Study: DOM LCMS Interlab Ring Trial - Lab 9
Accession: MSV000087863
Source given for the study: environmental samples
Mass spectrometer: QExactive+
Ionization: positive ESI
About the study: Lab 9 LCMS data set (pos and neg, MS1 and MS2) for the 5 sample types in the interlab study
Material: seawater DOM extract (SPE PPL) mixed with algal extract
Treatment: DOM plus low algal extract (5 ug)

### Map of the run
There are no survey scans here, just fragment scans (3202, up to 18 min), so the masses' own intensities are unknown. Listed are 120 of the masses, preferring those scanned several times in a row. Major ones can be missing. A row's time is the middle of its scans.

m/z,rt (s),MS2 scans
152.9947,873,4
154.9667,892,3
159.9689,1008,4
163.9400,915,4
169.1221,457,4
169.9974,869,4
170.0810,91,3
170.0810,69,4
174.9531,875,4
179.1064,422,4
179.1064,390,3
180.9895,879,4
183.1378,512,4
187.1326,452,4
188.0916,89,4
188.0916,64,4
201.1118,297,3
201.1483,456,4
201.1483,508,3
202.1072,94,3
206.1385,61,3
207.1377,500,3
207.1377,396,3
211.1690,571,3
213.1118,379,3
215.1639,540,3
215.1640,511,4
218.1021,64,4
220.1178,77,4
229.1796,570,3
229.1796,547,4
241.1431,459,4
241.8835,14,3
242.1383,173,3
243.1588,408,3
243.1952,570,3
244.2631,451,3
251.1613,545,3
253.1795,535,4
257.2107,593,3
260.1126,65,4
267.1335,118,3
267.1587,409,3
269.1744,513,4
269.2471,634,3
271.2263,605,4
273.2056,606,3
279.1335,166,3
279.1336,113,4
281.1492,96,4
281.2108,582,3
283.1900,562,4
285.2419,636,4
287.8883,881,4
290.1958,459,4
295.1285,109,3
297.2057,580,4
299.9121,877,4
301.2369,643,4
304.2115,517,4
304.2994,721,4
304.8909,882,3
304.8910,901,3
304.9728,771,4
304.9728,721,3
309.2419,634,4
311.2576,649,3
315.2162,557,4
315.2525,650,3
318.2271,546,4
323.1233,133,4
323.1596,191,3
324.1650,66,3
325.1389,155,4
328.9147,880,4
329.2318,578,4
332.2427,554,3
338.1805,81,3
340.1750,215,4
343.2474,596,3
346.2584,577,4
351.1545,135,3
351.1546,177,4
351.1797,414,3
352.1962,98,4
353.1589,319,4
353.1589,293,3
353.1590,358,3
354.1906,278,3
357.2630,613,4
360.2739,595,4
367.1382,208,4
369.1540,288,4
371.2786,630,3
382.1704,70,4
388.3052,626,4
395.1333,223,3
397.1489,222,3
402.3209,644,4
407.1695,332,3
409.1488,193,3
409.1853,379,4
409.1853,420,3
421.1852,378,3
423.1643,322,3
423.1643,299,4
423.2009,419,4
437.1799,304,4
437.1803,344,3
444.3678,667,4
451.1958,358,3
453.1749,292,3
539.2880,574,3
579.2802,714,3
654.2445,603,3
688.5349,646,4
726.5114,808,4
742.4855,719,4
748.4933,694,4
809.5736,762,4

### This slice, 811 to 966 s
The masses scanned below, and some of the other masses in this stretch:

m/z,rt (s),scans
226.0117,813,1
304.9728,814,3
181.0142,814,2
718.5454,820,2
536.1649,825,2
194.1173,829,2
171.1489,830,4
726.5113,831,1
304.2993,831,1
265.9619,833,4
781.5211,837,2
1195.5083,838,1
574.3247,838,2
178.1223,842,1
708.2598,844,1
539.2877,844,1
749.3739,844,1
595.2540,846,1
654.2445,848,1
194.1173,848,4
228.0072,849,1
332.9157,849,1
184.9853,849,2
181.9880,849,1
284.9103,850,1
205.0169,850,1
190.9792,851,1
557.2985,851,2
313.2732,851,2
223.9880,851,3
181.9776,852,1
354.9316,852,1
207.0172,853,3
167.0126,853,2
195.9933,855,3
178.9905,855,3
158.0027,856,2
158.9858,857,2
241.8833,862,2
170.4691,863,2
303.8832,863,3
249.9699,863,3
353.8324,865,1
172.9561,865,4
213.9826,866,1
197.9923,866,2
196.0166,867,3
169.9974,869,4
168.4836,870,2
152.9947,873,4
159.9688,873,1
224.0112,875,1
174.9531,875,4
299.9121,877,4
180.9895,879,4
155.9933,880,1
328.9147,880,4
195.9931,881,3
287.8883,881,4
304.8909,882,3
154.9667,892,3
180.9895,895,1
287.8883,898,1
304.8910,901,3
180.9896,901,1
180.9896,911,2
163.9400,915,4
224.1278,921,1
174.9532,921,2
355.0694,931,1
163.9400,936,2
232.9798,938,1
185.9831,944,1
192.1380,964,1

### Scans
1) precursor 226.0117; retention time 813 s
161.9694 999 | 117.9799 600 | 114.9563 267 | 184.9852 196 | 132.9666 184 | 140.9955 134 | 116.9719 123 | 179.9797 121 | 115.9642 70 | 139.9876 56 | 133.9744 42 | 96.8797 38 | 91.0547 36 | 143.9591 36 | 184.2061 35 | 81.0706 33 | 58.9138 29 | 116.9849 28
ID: Likely inorganic or metal-containing ion.

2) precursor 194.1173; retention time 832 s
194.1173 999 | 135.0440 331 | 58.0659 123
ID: [M]+ of C11H16NO2; a weak lead is (4-carboxyphenyl)methyl-trimethylazanium, C[N+](C)(C)Cc1ccc(C(=O)O)cc1 or something close to it.
Candidates for C11H16NO2 [M]+, with the chance of each:
0.35 (4-carboxyphenyl)methyl-trimethylazanium, C[N+](C)(C)Cc1ccc(C(=O)O)cc1
0.06 (3-carboxyphenyl)methyl-trimethylazanium, C[N+](C)(C)Cc1cccc(C(=O)O)c1
0.59 something else
Peak assignments:
194.1173 = C11H16NO2+ (precursor)
135.0440 = C8H7O2+ (loss of C3H9N)
58.0659 = C3H8N+ (loss of C8H8O2)

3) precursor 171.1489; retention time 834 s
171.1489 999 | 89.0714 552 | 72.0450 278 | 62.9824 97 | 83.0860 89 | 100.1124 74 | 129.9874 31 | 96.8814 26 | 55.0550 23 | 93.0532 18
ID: Likely 3-Cyclohexyl-1,1-dimethylurea, CN(C)C(=O)NC1CCCCC1 (C9H18N2O, [M+H]+).
Candidates for C9H18N2O [M+H]+, with the chance of each:
0.72 3-Cyclohexyl-1,1-dimethylurea, CN(C)C(=O)NC1CCCCC1
0.28 something else
Peak assignments:
171.1489 = C9H19N2O+ (precursor)
100.1124 = C6H14N+ (loss of C3H5NO)
89.0714 = C3H9N2O+ (loss of C6H10)
83.0860 = C6H11+ (loss of C3H8N2O)
72.0450 = C3H6NO+ (loss of C6H13N)
55.0550 = C4H7+ (loss of C5H12N2O)

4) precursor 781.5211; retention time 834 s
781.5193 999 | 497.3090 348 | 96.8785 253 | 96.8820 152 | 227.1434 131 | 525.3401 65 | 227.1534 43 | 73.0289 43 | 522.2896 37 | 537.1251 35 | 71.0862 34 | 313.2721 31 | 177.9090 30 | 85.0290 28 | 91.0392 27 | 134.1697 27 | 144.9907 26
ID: By mass alone: 91.0392 C3H7O3+, 85.0290 C4H5O2+, 73.0289 C3H5O2+.

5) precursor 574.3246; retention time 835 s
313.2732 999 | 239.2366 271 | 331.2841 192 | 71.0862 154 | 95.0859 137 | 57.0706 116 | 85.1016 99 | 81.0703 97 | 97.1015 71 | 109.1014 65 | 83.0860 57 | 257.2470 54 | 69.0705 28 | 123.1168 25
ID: Composition C25H52NO11S+; not identified further.

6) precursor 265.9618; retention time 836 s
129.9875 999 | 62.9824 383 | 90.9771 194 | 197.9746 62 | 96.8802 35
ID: Likely inorganic or metal-containing ion.

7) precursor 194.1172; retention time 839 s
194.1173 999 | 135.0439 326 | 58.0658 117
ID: [M]+ of C11H16NO2; a weak lead is (4-carboxyphenyl)methyl-trimethylazanium, C[N+](C)(C)Cc1ccc(C(=O)O)cc1 or something close to it.
Candidates for C11H16NO2 [M]+, with the chance of each:
0.35 (4-carboxyphenyl)methyl-trimethylazanium, C[N+](C)(C)Cc1ccc(C(=O)O)cc1
0.06 (3-carboxyphenyl)methyl-trimethylazanium, C[N+](C)(C)Cc1cccc(C(=O)O)c1
0.59 something else
Peak assignments:
194.1173 = C11H16NO2+ (precursor)
135.0439 = C8H7O2+ (loss of C3H9N)
58.0658 = C3H8N+ (loss of C8H8O2)

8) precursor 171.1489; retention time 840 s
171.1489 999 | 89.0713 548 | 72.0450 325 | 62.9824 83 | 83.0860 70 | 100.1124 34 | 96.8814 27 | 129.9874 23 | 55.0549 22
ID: Likely 3-Cyclohexyl-1,1-dimethylurea, CN(C)C(=O)NC1CCCCC1 (C9H18N2O, [M+H]+).
Candidates for C9H18N2O [M+H]+, with the chance of each:
0.72 3-Cyclohexyl-1,1-dimethylurea, CN(C)C(=O)NC1CCCCC1
0.28 something else
Peak assignments:
171.1489 = C9H19N2O+ (precursor)
100.1124 = C6H14N+ (loss of C3H5NO)
89.0713 = C3H9N2O+ (loss of C6H10)
83.0860 = C6H11+ (loss of C3H8N2O)
72.0450 = C3H6NO+ (loss of C6H13N)
55.0549 = C4H7+ (loss of C5H12N2O)

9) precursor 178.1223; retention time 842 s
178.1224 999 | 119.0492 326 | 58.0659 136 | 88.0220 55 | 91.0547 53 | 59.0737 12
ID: Composition C11H16NO+; not identified further.
Candidates for C11H16NO [M]+, with the chance of each:
0.34 (3-formylphenyl)methyl-trimethylazanium, C[N+](C)(C)Cc1cccc(C=O)c1
0.27 (2-formylphenyl)methyl-trimethylazanium, C[N+](C)(C)Cc1ccccc1C=O
0.16 trimethyl(phenacyl)azanium, C[N+](C)(C)CC(=O)c1ccccc1
0.04 (4-formylphenyl)methyl-trimethylazanium, C[N+](C)(C)Cc1ccc(C=O)cc1
0.19 something else
Peak assignments:
178.1224 = C11H16NO+ (precursor)
119.0492 = C8H7O+ (loss of C3H9N)
91.0547 = C7H7+ (loss of C4H9NO)
58.0659 = C3H8N+ (loss of C8H8O)

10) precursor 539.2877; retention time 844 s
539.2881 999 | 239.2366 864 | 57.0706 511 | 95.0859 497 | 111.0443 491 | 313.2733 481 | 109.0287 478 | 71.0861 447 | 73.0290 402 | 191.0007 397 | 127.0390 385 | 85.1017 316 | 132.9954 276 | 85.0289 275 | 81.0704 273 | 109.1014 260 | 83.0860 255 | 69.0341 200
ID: Composition C25H47O10S+; not identified further. This ion alone may not settle the call.
Peak assignments:
539.2881 = C25H47O10S+ (precursor)
239.2366 = C16H31O+
191.0007 = C6H7O5S+
132.9954 = C4H5O3S+
127.0390 = C6H7O3+
111.0443 = C6H7O2+
109.1014 = C8H13+
109.0287 = C6H5O2+
95.0859 = C7H11+
85.1017 = C6H13+
85.0289 = C4H5O2+
83.0860 = C6H11+
81.0704 = C6H9+
73.0290 = C3H5O2+
71.0861 = C5H11+
69.0341 = C4H5O+
57.0706 = C4H9+

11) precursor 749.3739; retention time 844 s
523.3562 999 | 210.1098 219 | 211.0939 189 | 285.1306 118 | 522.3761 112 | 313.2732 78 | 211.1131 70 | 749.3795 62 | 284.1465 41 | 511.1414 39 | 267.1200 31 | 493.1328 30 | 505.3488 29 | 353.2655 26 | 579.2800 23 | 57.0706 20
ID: Ion C39H48F3N8O4+; neutral C39H47F3N8O4, RDBE 19; structure open.

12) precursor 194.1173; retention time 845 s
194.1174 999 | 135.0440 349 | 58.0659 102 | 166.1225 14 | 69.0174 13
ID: [M]+ of C11H16NO2; a weak lead is (4-carboxyphenyl)methyl-trimethylazanium, C[N+](C)(C)Cc1ccc(C(=O)O)cc1 or something close to it.
Candidates for C11H16NO2 [M]+, with the chance of each:
0.35 (4-carboxyphenyl)methyl-trimethylazanium, C[N+](C)(C)Cc1ccc(C(=O)O)cc1
0.06 (3-carboxyphenyl)methyl-trimethylazanium, C[N+](C)(C)Cc1cccc(C(=O)O)c1
0.59 something else
Peak assignments:
194.1174 = C11H16NO2+ (precursor)
135.0440 = C8H7O2+ (loss of C3H9N)
58.0659 = C3H8N+ (loss of C8H8O2)

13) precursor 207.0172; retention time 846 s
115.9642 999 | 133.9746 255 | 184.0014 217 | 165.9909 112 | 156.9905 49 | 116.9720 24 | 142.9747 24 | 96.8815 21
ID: Likely inorganic or metal-containing ion.

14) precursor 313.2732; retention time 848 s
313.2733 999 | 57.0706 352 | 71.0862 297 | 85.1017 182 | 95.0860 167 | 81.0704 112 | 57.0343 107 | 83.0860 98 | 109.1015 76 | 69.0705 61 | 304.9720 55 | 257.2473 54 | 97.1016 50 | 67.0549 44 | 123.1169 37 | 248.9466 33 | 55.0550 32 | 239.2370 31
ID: Likely the lipid MG 16:0 (C19H38O4, [M+H-H2O]+).
Peak assignments:
313.2733 = C19H37O3+ (precursor)
257.2473 = C16H33O2+ (loss of C3H4O)
239.2370 = C16H31O+ (loss of C3H6O2)
123.1169 = C9H15+ (loss of C10H22O3)
109.1015 = C8H13+
97.1016 = C7H13+
95.0860 = C7H11+
85.1017 = C6H13+
83.0860 = C6H11+
81.0704 = C6H9+
71.0862 = C5H11+
69.0705 = C5H9+
67.0549 = C5H7+
57.0706 = C4H9+
57.0343 = C3H5O+
55.0550 = C4H7+

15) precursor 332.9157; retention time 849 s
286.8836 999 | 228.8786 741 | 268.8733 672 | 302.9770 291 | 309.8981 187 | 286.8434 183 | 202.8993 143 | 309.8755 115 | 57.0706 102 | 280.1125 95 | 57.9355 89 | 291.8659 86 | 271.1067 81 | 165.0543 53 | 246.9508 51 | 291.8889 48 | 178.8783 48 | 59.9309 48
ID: Likely inorganic or metal-containing ion.

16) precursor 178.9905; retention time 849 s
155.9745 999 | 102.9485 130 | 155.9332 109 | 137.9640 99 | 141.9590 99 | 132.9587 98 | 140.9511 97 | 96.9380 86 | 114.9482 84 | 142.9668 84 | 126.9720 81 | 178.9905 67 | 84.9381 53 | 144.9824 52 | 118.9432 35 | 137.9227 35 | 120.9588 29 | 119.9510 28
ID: Likely inorganic or metal-containing ion.

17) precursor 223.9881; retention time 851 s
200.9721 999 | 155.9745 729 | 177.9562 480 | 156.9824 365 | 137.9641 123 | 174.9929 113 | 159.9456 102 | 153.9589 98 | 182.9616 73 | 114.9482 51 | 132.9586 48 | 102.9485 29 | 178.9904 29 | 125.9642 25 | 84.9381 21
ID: Likely inorganic or metal-containing ion.

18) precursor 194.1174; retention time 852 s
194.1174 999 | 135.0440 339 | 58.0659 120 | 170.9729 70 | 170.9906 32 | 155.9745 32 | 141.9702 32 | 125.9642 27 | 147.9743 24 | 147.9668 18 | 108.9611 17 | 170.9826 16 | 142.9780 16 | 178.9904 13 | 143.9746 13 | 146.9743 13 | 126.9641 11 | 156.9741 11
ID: Likely formula C11H15NO2 ([M+H]+, ion C11H16NO2+). This scan alone may not settle the call.
Peak assignments:
194.1174 = C11H16NO2+ (precursor)
135.0440 = C8H7O2+ (loss of C3H9N)
58.0659 = C3H8N+ (loss of C8H8O2)

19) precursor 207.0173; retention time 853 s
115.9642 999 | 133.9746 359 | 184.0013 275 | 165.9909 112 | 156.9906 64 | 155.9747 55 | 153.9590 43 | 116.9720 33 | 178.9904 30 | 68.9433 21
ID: Likely inorganic or metal-containing ion. This scan alone may not settle the call.

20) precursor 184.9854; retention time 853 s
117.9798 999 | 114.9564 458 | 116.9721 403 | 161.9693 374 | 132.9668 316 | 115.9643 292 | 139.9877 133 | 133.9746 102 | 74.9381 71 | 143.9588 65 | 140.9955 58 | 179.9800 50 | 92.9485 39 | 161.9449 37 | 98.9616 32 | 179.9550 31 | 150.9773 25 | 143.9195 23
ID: Likely inorganic or metal-containing ion.

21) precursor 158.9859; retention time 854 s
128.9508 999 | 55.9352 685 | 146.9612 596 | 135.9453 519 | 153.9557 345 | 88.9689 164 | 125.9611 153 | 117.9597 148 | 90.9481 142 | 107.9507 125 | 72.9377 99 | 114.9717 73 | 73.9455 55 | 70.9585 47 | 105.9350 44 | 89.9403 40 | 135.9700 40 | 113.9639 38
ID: Likely inorganic or metal-containing ion.

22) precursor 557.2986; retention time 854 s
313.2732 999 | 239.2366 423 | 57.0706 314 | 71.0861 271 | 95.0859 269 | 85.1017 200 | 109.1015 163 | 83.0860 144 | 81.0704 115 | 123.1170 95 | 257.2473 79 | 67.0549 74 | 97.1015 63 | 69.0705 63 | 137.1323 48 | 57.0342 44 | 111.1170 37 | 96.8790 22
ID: Composition C25H49O11S+; not identified further. Likely class: Glycerolipids.
Peak assignments:
257.2473 = C16H33O2+
239.2366 = C16H31O+
137.1323 = C10H17+
123.1170 = C9H15+
109.1015 = C8H13+
97.1015 = C7H13+
95.0859 = C7H11+
85.1017 = C6H13+
83.0860 = C6H11+
81.0704 = C6H9+
71.0861 = C5H11+
69.0705 = C5H9+
67.0549 = C5H7+
57.0706 = C4H9+
57.0342 = C3H5O+

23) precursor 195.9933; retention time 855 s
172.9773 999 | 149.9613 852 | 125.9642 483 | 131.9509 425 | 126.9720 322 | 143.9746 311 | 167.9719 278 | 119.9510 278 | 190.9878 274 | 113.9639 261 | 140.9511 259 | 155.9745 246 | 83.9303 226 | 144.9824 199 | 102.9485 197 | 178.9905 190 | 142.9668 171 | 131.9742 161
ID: Likely inorganic or metal-containing ion.

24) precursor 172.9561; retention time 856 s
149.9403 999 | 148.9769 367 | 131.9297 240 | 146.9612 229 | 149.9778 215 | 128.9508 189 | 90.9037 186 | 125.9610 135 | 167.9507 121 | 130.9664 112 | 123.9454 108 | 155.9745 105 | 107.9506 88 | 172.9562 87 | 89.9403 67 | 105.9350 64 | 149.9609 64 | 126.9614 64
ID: Likely inorganic or metal-containing ion.

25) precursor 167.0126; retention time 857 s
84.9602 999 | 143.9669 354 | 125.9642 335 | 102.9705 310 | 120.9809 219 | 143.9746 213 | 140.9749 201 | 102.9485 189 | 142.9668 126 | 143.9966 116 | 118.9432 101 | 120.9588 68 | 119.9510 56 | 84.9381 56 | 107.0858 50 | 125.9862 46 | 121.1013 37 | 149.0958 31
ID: Likely inorganic or metal-containing ion.

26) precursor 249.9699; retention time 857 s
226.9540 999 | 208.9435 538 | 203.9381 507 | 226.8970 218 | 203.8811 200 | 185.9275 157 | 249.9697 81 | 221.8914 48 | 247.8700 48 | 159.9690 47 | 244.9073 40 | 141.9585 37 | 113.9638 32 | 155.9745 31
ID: Likely inorganic or metal-containing ion.

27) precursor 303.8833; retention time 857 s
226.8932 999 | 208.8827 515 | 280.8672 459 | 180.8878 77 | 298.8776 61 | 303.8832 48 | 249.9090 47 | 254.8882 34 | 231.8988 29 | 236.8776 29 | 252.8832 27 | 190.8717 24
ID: Likely inorganic or metal-containing ion.

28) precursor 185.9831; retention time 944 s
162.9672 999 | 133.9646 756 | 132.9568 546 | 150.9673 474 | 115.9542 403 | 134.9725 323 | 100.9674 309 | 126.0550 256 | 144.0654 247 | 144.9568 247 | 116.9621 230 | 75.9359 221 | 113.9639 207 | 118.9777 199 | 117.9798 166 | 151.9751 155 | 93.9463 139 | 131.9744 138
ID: Likely inorganic or metal-containing ion.

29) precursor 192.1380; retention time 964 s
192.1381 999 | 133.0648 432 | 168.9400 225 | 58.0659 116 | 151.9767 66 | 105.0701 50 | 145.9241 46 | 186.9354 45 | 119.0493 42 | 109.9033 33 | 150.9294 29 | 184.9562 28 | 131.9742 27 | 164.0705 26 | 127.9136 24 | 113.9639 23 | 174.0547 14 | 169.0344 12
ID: Composition C12H18NO+; not identified further.
Candidates for C12H18NO [M]+, with the chance of each:
0.36 trimethyl-[2-(4-methylphenyl)-2-oxoethyl]azanium, Cc1ccc(C(=O)C[N+](C)(C)C)cc1
0.07 (4-acetylphenyl)methyl-trimethylazanium, CC(=O)c1ccc(C[N+](C)(C)C)cc1
0.57 something else
Peak assignments:
192.1381 = C12H18NO+ (precursor)
133.0648 = C9H9O+ (loss of C3H9N)
119.0493 = C8H7O+ (loss of C4H11N)
105.0701 = C8H9+ (loss of C4H9NO)
58.0659 = C3H8N+ (loss of C9H10O)

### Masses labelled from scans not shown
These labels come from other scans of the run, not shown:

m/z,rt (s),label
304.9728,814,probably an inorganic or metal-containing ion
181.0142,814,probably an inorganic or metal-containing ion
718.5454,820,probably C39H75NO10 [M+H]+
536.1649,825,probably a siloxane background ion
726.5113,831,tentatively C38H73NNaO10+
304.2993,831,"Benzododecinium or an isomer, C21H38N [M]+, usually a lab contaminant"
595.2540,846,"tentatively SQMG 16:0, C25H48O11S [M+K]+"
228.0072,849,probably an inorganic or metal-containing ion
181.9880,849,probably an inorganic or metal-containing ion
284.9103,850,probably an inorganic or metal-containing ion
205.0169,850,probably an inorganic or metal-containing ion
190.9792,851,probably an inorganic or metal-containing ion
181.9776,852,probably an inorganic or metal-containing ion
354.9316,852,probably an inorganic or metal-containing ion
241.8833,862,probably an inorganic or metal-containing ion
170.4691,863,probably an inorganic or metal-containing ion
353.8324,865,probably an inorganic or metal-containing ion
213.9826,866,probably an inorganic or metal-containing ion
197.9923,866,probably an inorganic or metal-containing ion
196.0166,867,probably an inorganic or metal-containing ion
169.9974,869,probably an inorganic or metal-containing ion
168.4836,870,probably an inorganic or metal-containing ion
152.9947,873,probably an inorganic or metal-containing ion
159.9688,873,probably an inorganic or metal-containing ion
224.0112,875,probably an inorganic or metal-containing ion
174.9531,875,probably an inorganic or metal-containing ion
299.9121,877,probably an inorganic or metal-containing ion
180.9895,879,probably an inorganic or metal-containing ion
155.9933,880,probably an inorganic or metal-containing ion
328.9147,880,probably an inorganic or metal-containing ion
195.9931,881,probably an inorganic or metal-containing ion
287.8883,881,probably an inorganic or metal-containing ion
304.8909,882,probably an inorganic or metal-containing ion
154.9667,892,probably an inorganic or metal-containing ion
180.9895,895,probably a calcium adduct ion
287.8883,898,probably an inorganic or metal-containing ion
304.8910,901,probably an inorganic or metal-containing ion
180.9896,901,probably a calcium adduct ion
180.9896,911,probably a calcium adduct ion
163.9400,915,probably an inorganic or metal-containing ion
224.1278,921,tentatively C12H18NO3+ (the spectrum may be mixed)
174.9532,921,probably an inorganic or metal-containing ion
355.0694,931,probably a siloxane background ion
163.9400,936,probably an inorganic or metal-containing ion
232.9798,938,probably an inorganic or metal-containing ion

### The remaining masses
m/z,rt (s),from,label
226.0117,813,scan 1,probably an inorganic or metal-containing ion
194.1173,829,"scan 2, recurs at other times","tentatively (4-carboxyphenyl)methyl-trimethylazanium or an isomer, C11H16NO2 [M]+, usually a lab contaminant (perhaps background, or a peak's tail)"
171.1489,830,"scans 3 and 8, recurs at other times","likely 3-Cyclohexyl-1,1-dimethylurea, C9H18N2O [M+H]+ (perhaps background, or a peak's tail)"
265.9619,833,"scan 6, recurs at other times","probably an inorganic or metal-containing ion (perhaps background, or a peak's tail)"
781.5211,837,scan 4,unknown
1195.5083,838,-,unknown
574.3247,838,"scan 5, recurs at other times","probably C25H52NO11S+ (perhaps background, or a peak's tail)"
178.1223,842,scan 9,C11H16NO+
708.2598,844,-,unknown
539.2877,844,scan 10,probably C25H47O10S+
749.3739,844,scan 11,C39H48F3N8O4+
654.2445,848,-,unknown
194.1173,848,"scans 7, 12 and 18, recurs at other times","tentatively (4-carboxyphenyl)methyl-trimethylazanium or an isomer, C11H16NO2 [M]+, usually a lab contaminant (perhaps background, or a peak's tail)"
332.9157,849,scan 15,probably an inorganic or metal-containing ion
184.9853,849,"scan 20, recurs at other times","probably an inorganic or metal-containing ion (perhaps background, or a peak's tail)"
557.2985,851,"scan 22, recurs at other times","C25H49O11S+ (perhaps background, or a peak's tail)"
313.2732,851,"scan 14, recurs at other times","likely MG 16:0, C19H38O4 [M+H-H2O]+ (perhaps background, or a peak's tail)"
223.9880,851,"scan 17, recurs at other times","probably an inorganic or metal-containing ion (perhaps background, or a peak's tail)"
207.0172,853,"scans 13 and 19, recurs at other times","probably an inorganic or metal-containing ion (perhaps background, or a peak's tail)"
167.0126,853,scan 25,probably an inorganic or metal-containing ion
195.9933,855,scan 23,probably an inorganic or metal-containing ion
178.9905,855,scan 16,probably an inorganic or metal-containing ion
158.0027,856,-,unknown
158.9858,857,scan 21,probably an inorganic or metal-containing ion
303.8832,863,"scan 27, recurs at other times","probably an inorganic or metal-containing ion (perhaps background, or a peak's tail)"
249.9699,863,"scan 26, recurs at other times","probably an inorganic or metal-containing ion (perhaps background, or a peak's tail)"
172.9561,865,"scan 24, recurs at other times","probably an inorganic or metal-containing ion (perhaps background, or a peak's tail)"
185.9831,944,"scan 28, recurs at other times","probably an inorganic or metal-containing ion (perhaps background, or a peak's tail)"
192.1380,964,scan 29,C12H18NO+